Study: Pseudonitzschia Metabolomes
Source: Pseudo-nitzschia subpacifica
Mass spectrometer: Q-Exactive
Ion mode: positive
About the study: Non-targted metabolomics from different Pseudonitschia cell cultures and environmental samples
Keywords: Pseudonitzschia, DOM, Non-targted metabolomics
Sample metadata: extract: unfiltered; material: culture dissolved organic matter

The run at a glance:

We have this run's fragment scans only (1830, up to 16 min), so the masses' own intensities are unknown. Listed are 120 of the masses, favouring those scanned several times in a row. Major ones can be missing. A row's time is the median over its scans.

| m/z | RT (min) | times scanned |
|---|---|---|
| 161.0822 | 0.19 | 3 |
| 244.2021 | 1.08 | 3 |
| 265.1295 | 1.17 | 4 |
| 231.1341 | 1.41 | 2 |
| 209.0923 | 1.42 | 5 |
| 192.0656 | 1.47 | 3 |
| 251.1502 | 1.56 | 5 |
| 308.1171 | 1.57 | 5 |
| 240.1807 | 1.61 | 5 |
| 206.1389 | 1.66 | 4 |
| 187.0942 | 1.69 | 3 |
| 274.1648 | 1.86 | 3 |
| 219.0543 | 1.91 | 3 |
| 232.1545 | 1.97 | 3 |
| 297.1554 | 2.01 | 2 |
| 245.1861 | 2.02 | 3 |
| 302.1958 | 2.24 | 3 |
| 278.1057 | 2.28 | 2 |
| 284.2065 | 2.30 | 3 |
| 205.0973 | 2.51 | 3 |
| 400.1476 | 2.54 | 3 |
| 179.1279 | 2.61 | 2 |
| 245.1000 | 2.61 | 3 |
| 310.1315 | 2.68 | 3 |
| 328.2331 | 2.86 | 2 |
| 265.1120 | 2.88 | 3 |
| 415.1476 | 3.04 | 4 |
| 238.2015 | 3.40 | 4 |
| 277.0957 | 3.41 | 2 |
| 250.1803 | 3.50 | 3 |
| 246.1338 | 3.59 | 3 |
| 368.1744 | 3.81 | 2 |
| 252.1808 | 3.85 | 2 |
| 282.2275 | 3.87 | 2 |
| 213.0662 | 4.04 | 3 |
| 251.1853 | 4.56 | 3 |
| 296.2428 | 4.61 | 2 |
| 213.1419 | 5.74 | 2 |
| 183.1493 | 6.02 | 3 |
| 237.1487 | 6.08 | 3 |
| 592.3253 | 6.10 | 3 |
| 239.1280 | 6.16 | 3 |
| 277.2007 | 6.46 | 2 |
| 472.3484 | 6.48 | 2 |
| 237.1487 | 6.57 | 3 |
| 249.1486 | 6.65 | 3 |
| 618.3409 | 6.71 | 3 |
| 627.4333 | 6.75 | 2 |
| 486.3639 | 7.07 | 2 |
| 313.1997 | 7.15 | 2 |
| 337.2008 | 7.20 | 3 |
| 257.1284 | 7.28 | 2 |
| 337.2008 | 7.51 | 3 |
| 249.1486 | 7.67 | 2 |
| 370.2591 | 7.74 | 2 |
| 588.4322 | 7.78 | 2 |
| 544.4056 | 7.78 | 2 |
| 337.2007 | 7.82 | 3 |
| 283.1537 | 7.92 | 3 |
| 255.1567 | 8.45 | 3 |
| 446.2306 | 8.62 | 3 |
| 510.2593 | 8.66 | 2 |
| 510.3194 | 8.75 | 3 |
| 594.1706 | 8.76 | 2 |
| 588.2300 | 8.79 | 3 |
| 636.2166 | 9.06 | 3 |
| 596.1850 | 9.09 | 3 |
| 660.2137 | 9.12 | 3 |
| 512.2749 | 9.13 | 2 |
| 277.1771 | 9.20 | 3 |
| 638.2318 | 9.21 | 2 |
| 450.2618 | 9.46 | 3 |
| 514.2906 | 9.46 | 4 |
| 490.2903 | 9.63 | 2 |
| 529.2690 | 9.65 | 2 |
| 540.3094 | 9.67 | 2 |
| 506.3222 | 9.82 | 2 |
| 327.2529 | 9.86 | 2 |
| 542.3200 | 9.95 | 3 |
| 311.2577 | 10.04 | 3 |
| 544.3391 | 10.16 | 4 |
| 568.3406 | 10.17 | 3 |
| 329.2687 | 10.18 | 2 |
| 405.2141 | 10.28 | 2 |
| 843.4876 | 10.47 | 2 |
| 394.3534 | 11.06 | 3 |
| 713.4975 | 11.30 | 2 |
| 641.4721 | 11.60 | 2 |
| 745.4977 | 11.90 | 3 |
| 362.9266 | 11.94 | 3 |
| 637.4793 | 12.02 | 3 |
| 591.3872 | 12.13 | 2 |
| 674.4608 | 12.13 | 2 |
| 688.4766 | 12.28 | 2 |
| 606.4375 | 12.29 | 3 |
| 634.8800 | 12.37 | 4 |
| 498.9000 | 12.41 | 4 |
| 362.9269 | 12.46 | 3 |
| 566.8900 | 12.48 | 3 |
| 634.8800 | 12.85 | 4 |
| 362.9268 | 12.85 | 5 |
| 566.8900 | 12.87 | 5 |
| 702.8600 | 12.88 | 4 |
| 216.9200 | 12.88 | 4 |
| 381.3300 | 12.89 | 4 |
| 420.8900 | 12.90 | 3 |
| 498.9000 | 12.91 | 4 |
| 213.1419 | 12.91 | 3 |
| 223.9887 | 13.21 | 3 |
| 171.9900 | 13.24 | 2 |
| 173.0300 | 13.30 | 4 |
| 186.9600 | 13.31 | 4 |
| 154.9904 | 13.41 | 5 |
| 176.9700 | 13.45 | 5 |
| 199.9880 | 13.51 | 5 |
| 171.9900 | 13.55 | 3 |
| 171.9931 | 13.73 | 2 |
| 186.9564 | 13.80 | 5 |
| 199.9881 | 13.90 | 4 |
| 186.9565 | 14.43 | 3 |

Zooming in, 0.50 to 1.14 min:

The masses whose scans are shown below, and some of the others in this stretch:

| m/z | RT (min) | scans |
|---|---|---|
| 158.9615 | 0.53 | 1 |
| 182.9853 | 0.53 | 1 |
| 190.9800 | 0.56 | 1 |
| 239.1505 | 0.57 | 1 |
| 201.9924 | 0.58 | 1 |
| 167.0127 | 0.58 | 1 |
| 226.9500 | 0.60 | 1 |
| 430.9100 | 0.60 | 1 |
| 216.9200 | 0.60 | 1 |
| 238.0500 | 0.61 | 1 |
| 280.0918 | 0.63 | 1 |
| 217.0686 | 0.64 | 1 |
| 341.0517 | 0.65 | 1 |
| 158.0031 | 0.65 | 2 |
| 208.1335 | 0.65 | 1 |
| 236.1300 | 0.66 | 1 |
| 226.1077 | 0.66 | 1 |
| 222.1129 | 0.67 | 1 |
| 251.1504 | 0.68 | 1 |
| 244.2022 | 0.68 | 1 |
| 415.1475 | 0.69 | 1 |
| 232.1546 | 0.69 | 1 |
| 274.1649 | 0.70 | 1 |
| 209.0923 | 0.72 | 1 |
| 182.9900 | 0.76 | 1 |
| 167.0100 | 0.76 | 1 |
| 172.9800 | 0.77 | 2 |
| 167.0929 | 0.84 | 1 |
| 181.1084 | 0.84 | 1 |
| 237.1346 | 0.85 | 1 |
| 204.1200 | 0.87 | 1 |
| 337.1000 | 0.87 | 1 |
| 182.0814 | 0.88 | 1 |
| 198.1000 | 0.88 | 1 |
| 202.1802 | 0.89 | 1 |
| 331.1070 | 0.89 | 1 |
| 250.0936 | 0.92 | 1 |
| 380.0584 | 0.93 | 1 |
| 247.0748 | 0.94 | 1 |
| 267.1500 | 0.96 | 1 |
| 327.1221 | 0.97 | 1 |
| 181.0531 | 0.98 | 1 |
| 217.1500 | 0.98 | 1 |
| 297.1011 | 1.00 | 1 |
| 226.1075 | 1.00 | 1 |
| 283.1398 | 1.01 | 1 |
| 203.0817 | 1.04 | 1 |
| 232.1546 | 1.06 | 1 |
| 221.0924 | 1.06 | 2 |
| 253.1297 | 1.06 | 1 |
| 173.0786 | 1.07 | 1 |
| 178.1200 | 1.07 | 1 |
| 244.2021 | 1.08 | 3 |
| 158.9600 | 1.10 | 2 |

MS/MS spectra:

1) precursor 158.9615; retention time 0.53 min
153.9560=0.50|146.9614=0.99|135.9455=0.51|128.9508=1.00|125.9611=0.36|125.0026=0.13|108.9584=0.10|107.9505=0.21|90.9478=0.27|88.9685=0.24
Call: Reads as salt cluster ion. Estimated probability 0.80.

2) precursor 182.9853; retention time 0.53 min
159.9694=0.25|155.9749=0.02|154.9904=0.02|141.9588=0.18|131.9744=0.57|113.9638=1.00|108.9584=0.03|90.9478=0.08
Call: Reads as inorganic or metal-containing ion. Estimated probability 0.80.

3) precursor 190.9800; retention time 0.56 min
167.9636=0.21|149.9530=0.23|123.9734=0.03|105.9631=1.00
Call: Reads as inorganic or metal-containing ion. Estimated probability 0.80.

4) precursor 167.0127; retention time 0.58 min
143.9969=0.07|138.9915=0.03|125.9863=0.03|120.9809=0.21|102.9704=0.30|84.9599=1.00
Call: Reads as inorganic or metal-containing ion. Estimated probability 0.80.

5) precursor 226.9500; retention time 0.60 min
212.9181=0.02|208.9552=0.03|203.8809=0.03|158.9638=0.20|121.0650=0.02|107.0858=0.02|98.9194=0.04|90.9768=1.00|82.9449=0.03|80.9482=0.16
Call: Reads as salt cluster ion. Estimated probability 0.97.

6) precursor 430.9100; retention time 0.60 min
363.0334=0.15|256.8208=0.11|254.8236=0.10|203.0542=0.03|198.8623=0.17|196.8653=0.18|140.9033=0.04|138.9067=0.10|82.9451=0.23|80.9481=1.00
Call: Reads as salt cluster ion. Estimated probability 0.80.

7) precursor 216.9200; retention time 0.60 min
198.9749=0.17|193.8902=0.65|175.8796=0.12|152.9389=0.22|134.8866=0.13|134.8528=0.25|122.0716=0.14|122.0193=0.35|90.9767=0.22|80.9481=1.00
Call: Reads as inorganic or metal-containing ion. This scan alone may not settle the call. Estimated probability 0.78.

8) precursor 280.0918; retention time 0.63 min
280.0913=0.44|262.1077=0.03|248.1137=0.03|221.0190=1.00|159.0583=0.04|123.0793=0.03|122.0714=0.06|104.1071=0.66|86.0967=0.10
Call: Best structure, with high confidence: Glycero-3-phosphocholine, C[N+](C)(C)CCOP(=O)([O-])OCC(O)CO (C8H20NO6P, [M+Na]+). Estimated probability 0.97. Likely class: Glycerophospholipids.
Fragment ions:
  280.0913: precursor
  221.0190: C5H11NaO6P+ (C3H9N lost)
  104.1071: C5H14NO+ choline
  86.0967: C5H12N+
Candidates for C8H20NO6P [M+Na]+, with the chance of each:
  Glycero-3-phosphocholine, C[N+](C)(C)CCOP(=O)([O-])OCC(O)CO (0.97)
  not listed (0.03)

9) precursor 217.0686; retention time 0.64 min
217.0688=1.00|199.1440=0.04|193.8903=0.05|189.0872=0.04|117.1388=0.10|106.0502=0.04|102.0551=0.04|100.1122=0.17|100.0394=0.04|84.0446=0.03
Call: Composition C7H14NaO6+; not identified further. This scan alone may not settle the call.

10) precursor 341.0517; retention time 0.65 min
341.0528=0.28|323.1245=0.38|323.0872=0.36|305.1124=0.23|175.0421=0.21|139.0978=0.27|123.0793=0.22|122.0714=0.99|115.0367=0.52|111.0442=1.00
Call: [M+Na]+ of C9H18O10S; a weak lead is O=S(=O)(O)CC1OC(OCC(O)CO)C(O)C(O)C1O or something close to it.

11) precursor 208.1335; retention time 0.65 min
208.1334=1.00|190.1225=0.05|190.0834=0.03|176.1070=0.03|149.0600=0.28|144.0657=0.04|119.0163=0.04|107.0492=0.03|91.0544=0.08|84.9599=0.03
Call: Composition C12H18NO2+; not identified further. Estimated probability 0.98.
Fragment ions:
  208.1334: precursor
  190.1225: C12H16NO+ (H2O lost)
  176.1070: C11H14NO+ (CH4O lost)
  149.0600: C9H9O2+ (C3H9N lost)
  107.0492: C7H7O+
  91.0544: C7H7+

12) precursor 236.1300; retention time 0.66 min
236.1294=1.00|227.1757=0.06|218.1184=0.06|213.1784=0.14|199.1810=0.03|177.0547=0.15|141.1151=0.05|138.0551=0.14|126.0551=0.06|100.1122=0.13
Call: Mass differences fit H2O to 218.1184. Fragments with one fitting formula: 138.0551 C7H8NO2+, 126.0551 C6H8NO2+, 100.1122 C6H14N+. No confident formula. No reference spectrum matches.

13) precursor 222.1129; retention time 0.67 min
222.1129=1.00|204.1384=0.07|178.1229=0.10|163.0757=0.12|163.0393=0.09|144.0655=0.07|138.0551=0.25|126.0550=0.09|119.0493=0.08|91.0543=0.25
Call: Composition C12H16NO3+; not identified further. Estimated probability 0.98.
Fragment ions:
  222.1129: precursor
  178.1229: C11H16NO+ (CO2 lost)
  163.0757: C10H11O2+ (C2H5NO lost)
  163.0393: C9H7O3+ (C3H9N lost)
  144.0655: C6H10NO3+ (C6H6 lost)
  138.0551: C7H8NO2+ (C5H8O lost)
  126.0550: C6H8NO2+ (C6H8O lost)
  119.0493: C8H7O+
  91.0543: C7H7+

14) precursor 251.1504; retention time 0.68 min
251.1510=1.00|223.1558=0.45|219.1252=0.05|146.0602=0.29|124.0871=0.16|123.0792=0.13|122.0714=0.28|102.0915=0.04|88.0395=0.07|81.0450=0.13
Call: Likely formula C12H18N4O2 ([M+H]+, ion C12H19N4O2+). Estimated probability 0.74. Likely class: Diazines.
Fragment ions:
  251.1510: precursor
  223.1558: C11H19N4O+ (CO lost)
  219.1252: C11H15N4O+ (CH4O lost)
  146.0602: C9H8NO+
  124.0871: C6H10N3+
  123.0792: C6H9N3+•
  122.0714: C6H8N3+
  102.0915: C5H12NO+
  88.0395: C3H6NO2+
  81.0450: C4H5N2+
Candidates for C12H18N4O2 [M+H]+, with the chance of each:
  CC(=CCCO)N(C=O)Cc1cnc(C)nc1N (0.19)
  CCC(=O)C(C)N(C=O)Cc1cnc(C)nc1N (in silico) (0.06)
  not listed (0.75)

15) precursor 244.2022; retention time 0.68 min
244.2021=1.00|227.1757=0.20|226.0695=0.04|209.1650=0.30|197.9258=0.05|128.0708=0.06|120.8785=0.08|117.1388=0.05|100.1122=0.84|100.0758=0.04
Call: Tentatively N'-(6-aminohexyl)hexanediamide, NCCCCCCNC(=O)CCCCC(N)=O (C12H25N3O2, [M+H]+). Estimated probability 0.51.
Fragment ions:
  244.2021: precursor
  227.1757: C12H23N2O2+ (NH3 lost)
  209.1650: C12H21N2O+ (H2O + NH3 lost)
  128.0708: C6H10NO2+
  117.1388: C6H17N2+
  100.1122: C6H14N+
  100.0758: C5H10NO+
Candidates for C12H25N3O2 [M+H]+, with the chance of each:
  N'-(6-aminohexyl)hexanediamide, NCCCCCCNC(=O)CCCCC(N)=O (0.51)
  not listed (0.49)

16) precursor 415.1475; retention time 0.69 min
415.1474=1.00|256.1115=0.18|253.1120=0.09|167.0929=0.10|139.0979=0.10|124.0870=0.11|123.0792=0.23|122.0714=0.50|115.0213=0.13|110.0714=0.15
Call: Fragments with one fitting formula: 167.0929 C7H11N4O+, 139.0979 C6H11N4+, 124.0870 C6H10N3+, 122.0714 C6H8N3+, 110.0714 C5H8N3+. Tentative formulas, best first: C17H27N4O4S2+ 0.24. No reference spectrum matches.

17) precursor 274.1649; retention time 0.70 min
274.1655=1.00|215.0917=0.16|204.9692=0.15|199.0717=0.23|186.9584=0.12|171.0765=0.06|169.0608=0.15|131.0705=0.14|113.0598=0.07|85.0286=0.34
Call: Lipid: CAR 6:1;O (C13H23NO5, [M+H]+).
Fragment ions:
  274.1655: precursor
  215.0917: C10H15O5+ (C3H9N lost)
  131.0705: C6H11O3+
  113.0598: C6H9O2+
  85.0286: C4H5O2+

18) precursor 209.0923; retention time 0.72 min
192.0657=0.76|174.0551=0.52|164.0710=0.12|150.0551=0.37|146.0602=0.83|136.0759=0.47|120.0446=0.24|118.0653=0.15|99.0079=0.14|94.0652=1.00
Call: C10H12N2O3, seen as [M+H]+. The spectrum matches Kynurenine, Nc1ccccc1C(=O)CC(N)C(=O)O (MSI level 2). Compound class: Organic oxygen compounds > Organooxygen compounds.
Fragment ions:
  192.0657: C10H10NO3+ (NH3 lost)
  174.0551: C10H8NO2+ (H2O + NH3 lost)
  164.0710: C9H10NO2+ (CH3NO lost)
  150.0551: C8H8NO2+ (C2H5NO lost)
  146.0602: C9H8NO+ (CH5NO2 lost)
  136.0759: C8H10NO+ (C2H3NO2 lost)
  120.0446: C7H6NO+ (C3H7NO2 lost)
  118.0653: C8H8N+ (C2H5NO3 lost)
  99.0079: C4H3O3+
  94.0652: C6H8N+

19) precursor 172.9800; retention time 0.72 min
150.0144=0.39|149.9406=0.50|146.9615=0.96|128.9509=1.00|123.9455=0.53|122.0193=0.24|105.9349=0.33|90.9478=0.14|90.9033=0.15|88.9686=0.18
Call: Reads as inorganic or metal-containing ion. Estimated probability 0.80.

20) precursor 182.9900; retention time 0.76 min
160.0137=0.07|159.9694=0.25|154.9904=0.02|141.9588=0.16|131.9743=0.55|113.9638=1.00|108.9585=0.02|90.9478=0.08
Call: Reads as inorganic or metal-containing ion. Estimated probability 0.80.

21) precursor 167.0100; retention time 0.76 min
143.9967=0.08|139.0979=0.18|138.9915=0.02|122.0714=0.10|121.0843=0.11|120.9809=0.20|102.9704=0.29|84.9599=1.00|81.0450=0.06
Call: Reads as calcium adduct ion (CaC3H8N2O2Na+). Estimated probability 0.86.

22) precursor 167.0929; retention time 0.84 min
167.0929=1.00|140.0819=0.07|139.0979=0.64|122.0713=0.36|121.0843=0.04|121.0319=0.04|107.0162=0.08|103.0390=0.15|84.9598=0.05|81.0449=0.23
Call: Tentatively 4-amino-5-formamidomethyl-2-methylpyrimidine, Cc1ncc(CNC=O)c(N)n1 (C7H10N4O, [M+H]+). Estimated probability 0.64.
Fragment ions:
  167.0929: precursor
  140.0819: C6H10N3O+ (HCN lost)
  139.0979: C6H11N4+ (CO lost)
  122.0713: C6H8N3+ (CH3NO lost)
  81.0449: C4H5N2+ (C3H6N2O lost)
Candidates for C7H10N4O [M+H]+, with the chance of each:
  4-amino-5-formamidomethyl-2-methylpyrimidine, Cc1ncc(CNC=O)c(N)n1 (0.64)
  not listed (0.36)

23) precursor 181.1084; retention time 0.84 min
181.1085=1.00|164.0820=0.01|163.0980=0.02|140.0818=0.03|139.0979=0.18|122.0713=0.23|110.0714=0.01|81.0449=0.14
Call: Composition C8H13N4O+; not identified further. Estimated probability 1.00. Likely class: Diazines.
Fragment ions:
  181.1085: precursor
  164.0820: C8H10N3O+ (NH3 lost)
  163.0980: C8H11N4+ (H2O lost)
  140.0818: C6H10N3O+ (C2H3N lost)
  139.0979: C6H11N4+ (C2H2O lost)
  122.0713: C6H8N3+ (C2H5NO lost)
  81.0449: C4H5N2+

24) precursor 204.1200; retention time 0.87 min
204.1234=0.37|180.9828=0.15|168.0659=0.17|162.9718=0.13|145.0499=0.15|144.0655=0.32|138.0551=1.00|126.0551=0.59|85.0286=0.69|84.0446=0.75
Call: Fragments with one fitting formula: 144.0655 C6H10NO3+. No confident formula. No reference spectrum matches.

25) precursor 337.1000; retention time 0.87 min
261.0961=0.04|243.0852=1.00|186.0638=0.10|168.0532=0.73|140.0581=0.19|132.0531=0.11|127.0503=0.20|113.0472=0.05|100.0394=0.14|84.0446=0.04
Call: Fragments with one fitting formula: 127.0503 C5H7N2O2+, 100.0394 C4H6NO2+. No confident formula. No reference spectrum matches.

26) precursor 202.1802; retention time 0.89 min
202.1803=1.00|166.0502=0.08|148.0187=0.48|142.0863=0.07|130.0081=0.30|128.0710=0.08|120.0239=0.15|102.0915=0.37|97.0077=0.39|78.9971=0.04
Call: Composition C11H24NO2+; not identified further.

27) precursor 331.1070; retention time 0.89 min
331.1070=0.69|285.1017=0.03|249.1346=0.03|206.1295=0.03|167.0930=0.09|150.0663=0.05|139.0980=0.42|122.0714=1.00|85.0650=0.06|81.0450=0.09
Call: Likely formula C12H18N4O5S ([M+H]+, ion C12H19N4O5S+). Estimated probability 0.95.
Fragment ions:
  331.1070: precursor
  167.0930: C7H11N4O+
  150.0663: C7H8N3O+
  139.0980: C6H11N4+
  122.0714: C6H8N3+
  85.0650: C5H9O+
  81.0450: C4H5N2+
Candidates for C12H18N4O5S [M+H]+, with the chance of each:
  CC(=C(CCO)S(=O)(=O)O)N(C=O)Cc1cnc(C)nc1N (0.34)
  not listed (0.66)

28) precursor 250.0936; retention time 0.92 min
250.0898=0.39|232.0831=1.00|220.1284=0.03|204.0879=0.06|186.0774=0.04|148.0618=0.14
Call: Likely formula C10H11N5O3 ([M+H]+, ion C10H12N5O3+). Estimated probability 0.97.
Fragment ions:
  232.0831: C10H10N5O2+ (H2O lost)
  204.0879: C9H10N5O+ (CH2O2 lost)
  186.0774: C9H8N5+ (CH2O2 + H2O lost)
  148.0618: C6H6N5+
Candidates for C10H11N5O3 [M+H]+, with the chance of each:
  O=C(O)C(=CCNc1ncnc2nc[nH]c12)CO (in silico) (0.08)
  8,5'-Cyclo-2'-deoxyadenosine, Nc1ncnc2c1nc1n2C2CC(O)C(O2)C1O (0.06)
  not listed (0.86)

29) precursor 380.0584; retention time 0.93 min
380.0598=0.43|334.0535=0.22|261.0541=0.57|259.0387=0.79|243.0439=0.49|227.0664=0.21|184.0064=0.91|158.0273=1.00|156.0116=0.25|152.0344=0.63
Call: Tentative composition C12H18N3O7S2+. Estimated probability 0.58.
Fragment ions:
  380.0598: precursor
  334.0535: C11H16N3O5S2+ (CH2O2 lost)
  261.0541: C9H13N2O5S+
  259.0387: C9H11N2O5S+
  243.0439: C9H11N2O4S+
  227.0664: C9H11N2O5+
  184.0064: C7H6NO3S+
  158.0273: C6H8NO2S+
  156.0116: C6H6NO2S+
  152.0344: C7H6NO3+

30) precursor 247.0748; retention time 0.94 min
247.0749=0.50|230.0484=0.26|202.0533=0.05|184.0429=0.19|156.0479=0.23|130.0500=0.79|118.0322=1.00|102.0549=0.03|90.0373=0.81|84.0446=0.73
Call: Likely formula C9H14N2O4S ([M+H]+, ion C9H15N2O4S+). Estimated probability 0.98. Likely class: Carboxylic acids and derivatives.
Fragment ions:
  247.0749: precursor
  230.0484: C9H12NO4S+ (NH3 lost)
  202.0533: C8H12NO3S+ (CH3NO lost)
  184.0429: C8H10NO2S+ (CH5NO2 lost)
  156.0479: C7H10NOS+ (C2H5NO3 lost)
  130.0500: C5H8NO3+
  118.0322: C4H8NOS+
  90.0373: C3H8NS+
  84.0446: C4H6NO+
Candidates for C9H14N2O4S [M+H]+, with the chance of each:
  NC(CCC(=O)NC1CCSC1=O)C(=O)O (in silico) (0.17)
  not listed (0.83)

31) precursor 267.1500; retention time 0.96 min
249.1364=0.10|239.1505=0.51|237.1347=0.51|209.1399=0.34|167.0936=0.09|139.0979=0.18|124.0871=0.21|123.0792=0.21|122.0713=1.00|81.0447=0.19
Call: Fragments with one fitting formula: 81.0447 C4H5N2+. No confident formula. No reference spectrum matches.

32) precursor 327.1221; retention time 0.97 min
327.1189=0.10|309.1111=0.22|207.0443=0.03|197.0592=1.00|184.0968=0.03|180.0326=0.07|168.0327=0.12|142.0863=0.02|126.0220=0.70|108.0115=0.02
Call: Likely CC(C)(CO)C(O)C(=O)NCCC(=O)NCCS(=O)(=O)O (C11H22N2O7S, [M+H]+). Estimated probability 0.79. Likely class: Carboxylic acids and derivatives.
Fragment ions:
  327.1189: precursor
  309.1111: C11H21N2O6S+ (H2O lost)
  197.0592: C5H13N2O4S+
  180.0326: C5H10NO4S+
  168.0327: C4H10NO4S+
  126.0220: C2H8NO3S+
Candidates for C11H22N2O7S [M+H]+, with the chance of each:
  CC(C)(CO)C(O)C(=O)NCCC(=O)NCCS(=O)(=O)O (0.79)
  not listed (0.21)

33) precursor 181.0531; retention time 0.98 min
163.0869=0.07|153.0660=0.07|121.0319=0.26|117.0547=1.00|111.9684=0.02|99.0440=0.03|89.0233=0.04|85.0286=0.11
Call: Likely formula C6H12O4S ([M+H]+, ion C6H13O4S+). Estimated probability 0.90.
Fragment ions:
  121.0319: C4H9O2S+ (C2H4O2 lost)
  117.0547: C5H9O3+ (CH4OS lost)
  89.0233: C3H5O3+ (C3H8OS lost)
  85.0286: C4H5O2+

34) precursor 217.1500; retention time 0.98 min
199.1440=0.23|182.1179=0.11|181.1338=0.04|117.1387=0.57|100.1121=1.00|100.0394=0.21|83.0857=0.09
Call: Fragments with one fitting formula: 117.1387 C6H17N2+, 100.1121 C6H14N+. No confident formula. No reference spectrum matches.

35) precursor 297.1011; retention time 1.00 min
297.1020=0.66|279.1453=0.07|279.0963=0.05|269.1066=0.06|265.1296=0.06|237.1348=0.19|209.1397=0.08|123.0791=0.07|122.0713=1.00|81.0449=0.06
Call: Tentative composition C12H17N4O3S+. This scan alone may not settle the call. Estimated probability 0.73.
Fragment ions:
  297.1020: precursor
  269.1066: C11H17N4O2S+ (CO lost)
  265.1296: C12H17N4O3+ (S lost)
  237.1348: C11H17N4O2+ (COS lost)
  209.1397: C10H17N4O+ (C2O2S lost)
  122.0713: C6H8N3+
  81.0449: C4H5N2+

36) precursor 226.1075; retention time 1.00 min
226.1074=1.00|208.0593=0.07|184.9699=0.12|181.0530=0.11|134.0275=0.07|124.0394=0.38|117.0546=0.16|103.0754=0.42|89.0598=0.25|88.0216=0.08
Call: Tentative composition C11H16NO4+. Estimated probability 0.82.
Fragment ions:
  226.1074: precursor
  124.0394: C6H6NO2+
  117.0546: C5H9O3+
  103.0754: C5H11O2+
  89.0598: C4H9O2+

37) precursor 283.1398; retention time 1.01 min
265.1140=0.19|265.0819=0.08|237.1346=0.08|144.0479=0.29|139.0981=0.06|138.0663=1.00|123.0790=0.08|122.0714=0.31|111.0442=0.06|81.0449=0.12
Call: Tentative composition C12H19N4O4+. Estimated probability 0.71.
Fragment ions:
  237.1346: C11H17N4O2+ (CH2O2 lost)
  139.0981: C6H11N4+
  138.0663: C6H8N3O+
  122.0714: C6H8N3+
  111.0442: C6H7O2+
  81.0449: C4H5N2+

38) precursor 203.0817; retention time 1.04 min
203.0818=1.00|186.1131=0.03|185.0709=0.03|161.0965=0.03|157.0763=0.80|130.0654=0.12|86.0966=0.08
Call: Composition C11H11N2O2+; not identified further. Estimated probability 1.00.
Fragment ions:
  203.0818: precursor
  157.0763: C10H9N2+ (CH2O2 lost)
  130.0654: C9H8N+ (C2H3NO2 lost)

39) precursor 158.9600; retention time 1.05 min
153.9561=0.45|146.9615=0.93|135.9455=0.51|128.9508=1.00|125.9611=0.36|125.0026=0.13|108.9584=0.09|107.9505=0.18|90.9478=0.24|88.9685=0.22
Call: Reads as inorganic or metal-containing ion. Estimated probability 0.80.

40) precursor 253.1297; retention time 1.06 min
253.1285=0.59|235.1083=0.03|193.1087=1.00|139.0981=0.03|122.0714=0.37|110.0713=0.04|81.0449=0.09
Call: Composition C11H17N4O3+; not identified further. Estimated probability 0.99. Likely class: Diazines.
Fragment ions:
  253.1285: precursor
  193.1087: C9H13N4O+ (C2H4O2 lost)
  122.0714: C6H8N3+
  81.0449: C4H5N2+
Candidates for C11H16N4O3 [M+H]+, with the chance of each:
  CC(=O)OCCC(=O)NCc1cnc(C)nc1N (in silico) (0.13)
  not listed (0.87)

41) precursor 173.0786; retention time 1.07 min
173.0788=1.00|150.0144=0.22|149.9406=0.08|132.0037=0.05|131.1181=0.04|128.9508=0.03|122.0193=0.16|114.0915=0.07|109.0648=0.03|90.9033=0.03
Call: Tentative composition C6H14NaO4+. This scan alone may not settle the call.

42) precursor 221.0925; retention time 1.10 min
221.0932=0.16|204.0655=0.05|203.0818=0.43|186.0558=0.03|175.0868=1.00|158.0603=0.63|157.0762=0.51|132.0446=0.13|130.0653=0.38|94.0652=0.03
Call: Composition C11H13N2O3+; not identified further. Estimated probability 1.00. Likely class: Indoles and derivatives. May be an in-source fragment.
Fragment ions:
  221.0932: precursor
  204.0655: C11H10NO3+ (NH3 lost)
  203.0818: C11H11N2O2+ (H2O lost)
  175.0868: C10H11N2O+ (CH2O2 lost)
  158.0603: C10H8NO+ (CH5NO2 lost)
  157.0762: C10H9N2+ (CH2O2 + H2O lost)
  132.0446: C8H6NO+ (C3H7NO2 lost)
  130.0653: C9H8N+ (C2H5NO3 lost)

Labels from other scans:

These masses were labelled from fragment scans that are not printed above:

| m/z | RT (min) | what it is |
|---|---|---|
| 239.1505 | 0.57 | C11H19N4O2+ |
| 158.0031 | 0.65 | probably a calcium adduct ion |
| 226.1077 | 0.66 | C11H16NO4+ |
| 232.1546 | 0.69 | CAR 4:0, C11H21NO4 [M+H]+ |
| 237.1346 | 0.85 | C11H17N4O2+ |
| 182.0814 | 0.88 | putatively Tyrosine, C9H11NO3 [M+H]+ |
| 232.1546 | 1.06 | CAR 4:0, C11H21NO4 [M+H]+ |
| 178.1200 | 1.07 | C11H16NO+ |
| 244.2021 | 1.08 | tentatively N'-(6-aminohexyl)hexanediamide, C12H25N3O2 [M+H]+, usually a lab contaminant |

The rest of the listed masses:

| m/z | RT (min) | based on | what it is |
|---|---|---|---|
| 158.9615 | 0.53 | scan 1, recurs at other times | probably a salt cluster ion (perhaps background, or a peak's tail) |
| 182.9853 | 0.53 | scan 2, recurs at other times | probably an inorganic or metal-containing ion (perhaps background, or a peak's tail) |
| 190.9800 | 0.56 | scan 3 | probably an inorganic or metal-containing ion |
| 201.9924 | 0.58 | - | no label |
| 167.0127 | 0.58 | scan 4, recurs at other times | probably an inorganic or metal-containing ion (perhaps background, or a peak's tail) |
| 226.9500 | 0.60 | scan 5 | probably a salt cluster ion |
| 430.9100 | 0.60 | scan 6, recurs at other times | probably a salt cluster ion (perhaps background, or a peak's tail) |
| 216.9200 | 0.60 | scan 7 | probably an inorganic or metal-containing ion |
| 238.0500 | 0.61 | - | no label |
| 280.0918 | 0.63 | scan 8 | Glycero-3-phosphocholine, C8H20NO6P [M+Na]+ |
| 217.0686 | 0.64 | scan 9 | probably C7H14NaO6+ |
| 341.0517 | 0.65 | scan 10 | tentatively O=S(=O)(O)CC1OC(OCC(O)CO)C(O)C(O)C1O or an isomer, C9H18O10S [M+Na]+ |
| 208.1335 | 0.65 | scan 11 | C12H18NO2+ |
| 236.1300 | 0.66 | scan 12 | no label |
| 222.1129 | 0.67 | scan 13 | C12H16NO3+ |
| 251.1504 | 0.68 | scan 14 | probably C12H18N4O2 [M+H]+ |
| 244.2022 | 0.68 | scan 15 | tentatively N'-(6-aminohexyl)hexanediamide, C12H25N3O2 [M+H]+, usually a lab contaminant |
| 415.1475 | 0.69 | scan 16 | no label |
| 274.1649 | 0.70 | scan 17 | CAR 6:1;O, C13H23NO5 [M+H]+ |
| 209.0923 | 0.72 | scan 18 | putatively Kynurenine, C10H12N2O3 [M+H]+ |
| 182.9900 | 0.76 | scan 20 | probably an inorganic or metal-containing ion |
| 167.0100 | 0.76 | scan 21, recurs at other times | probably a calcium adduct ion (perhaps background, or a peak's tail) |
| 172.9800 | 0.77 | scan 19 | probably an inorganic or metal-containing ion |
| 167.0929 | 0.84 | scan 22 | tentatively 4-amino-5-formamidomethyl-2-methylpyrimidine, C7H10N4O [M+H]+ |
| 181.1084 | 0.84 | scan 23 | C8H13N4O+ |
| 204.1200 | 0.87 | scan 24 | no label |
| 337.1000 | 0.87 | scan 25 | no label |
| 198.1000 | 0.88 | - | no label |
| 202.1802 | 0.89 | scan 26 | probably C11H24NO2+ |
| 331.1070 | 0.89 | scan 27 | probably C12H18N4O5S [M+H]+ |
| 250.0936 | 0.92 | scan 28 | probably C10H11N5O3 [M+H]+ |
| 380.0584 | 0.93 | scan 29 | tentatively C12H18N3O7S2+ |
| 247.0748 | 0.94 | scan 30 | probably C9H14N2O4S [M+H]+ |
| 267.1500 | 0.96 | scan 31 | no label |
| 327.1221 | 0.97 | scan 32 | likely CC(C)(CO)C(O)C(=O)NCCC(=O)NCCS(=O)(=O)O, C11H22N2O7S [M+H]+ |
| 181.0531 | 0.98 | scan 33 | probably C6H12O4S [M+H]+ |
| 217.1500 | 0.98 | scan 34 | no label |
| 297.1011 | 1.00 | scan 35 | tentatively C12H17N4O3S+ |
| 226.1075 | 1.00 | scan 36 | tentatively C11H16NO4+ |
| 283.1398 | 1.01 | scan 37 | tentatively C12H19N4O4+ |
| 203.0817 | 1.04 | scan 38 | C11H11N2O2+ |
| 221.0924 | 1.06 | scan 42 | C11H13N2O3+ |
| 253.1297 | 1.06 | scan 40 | C11H17N4O3+ |
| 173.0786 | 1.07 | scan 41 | tentatively C6H14NaO4+ |
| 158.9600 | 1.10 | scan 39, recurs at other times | probably an inorganic or metal-containing ion (perhaps background, or a peak's tail) |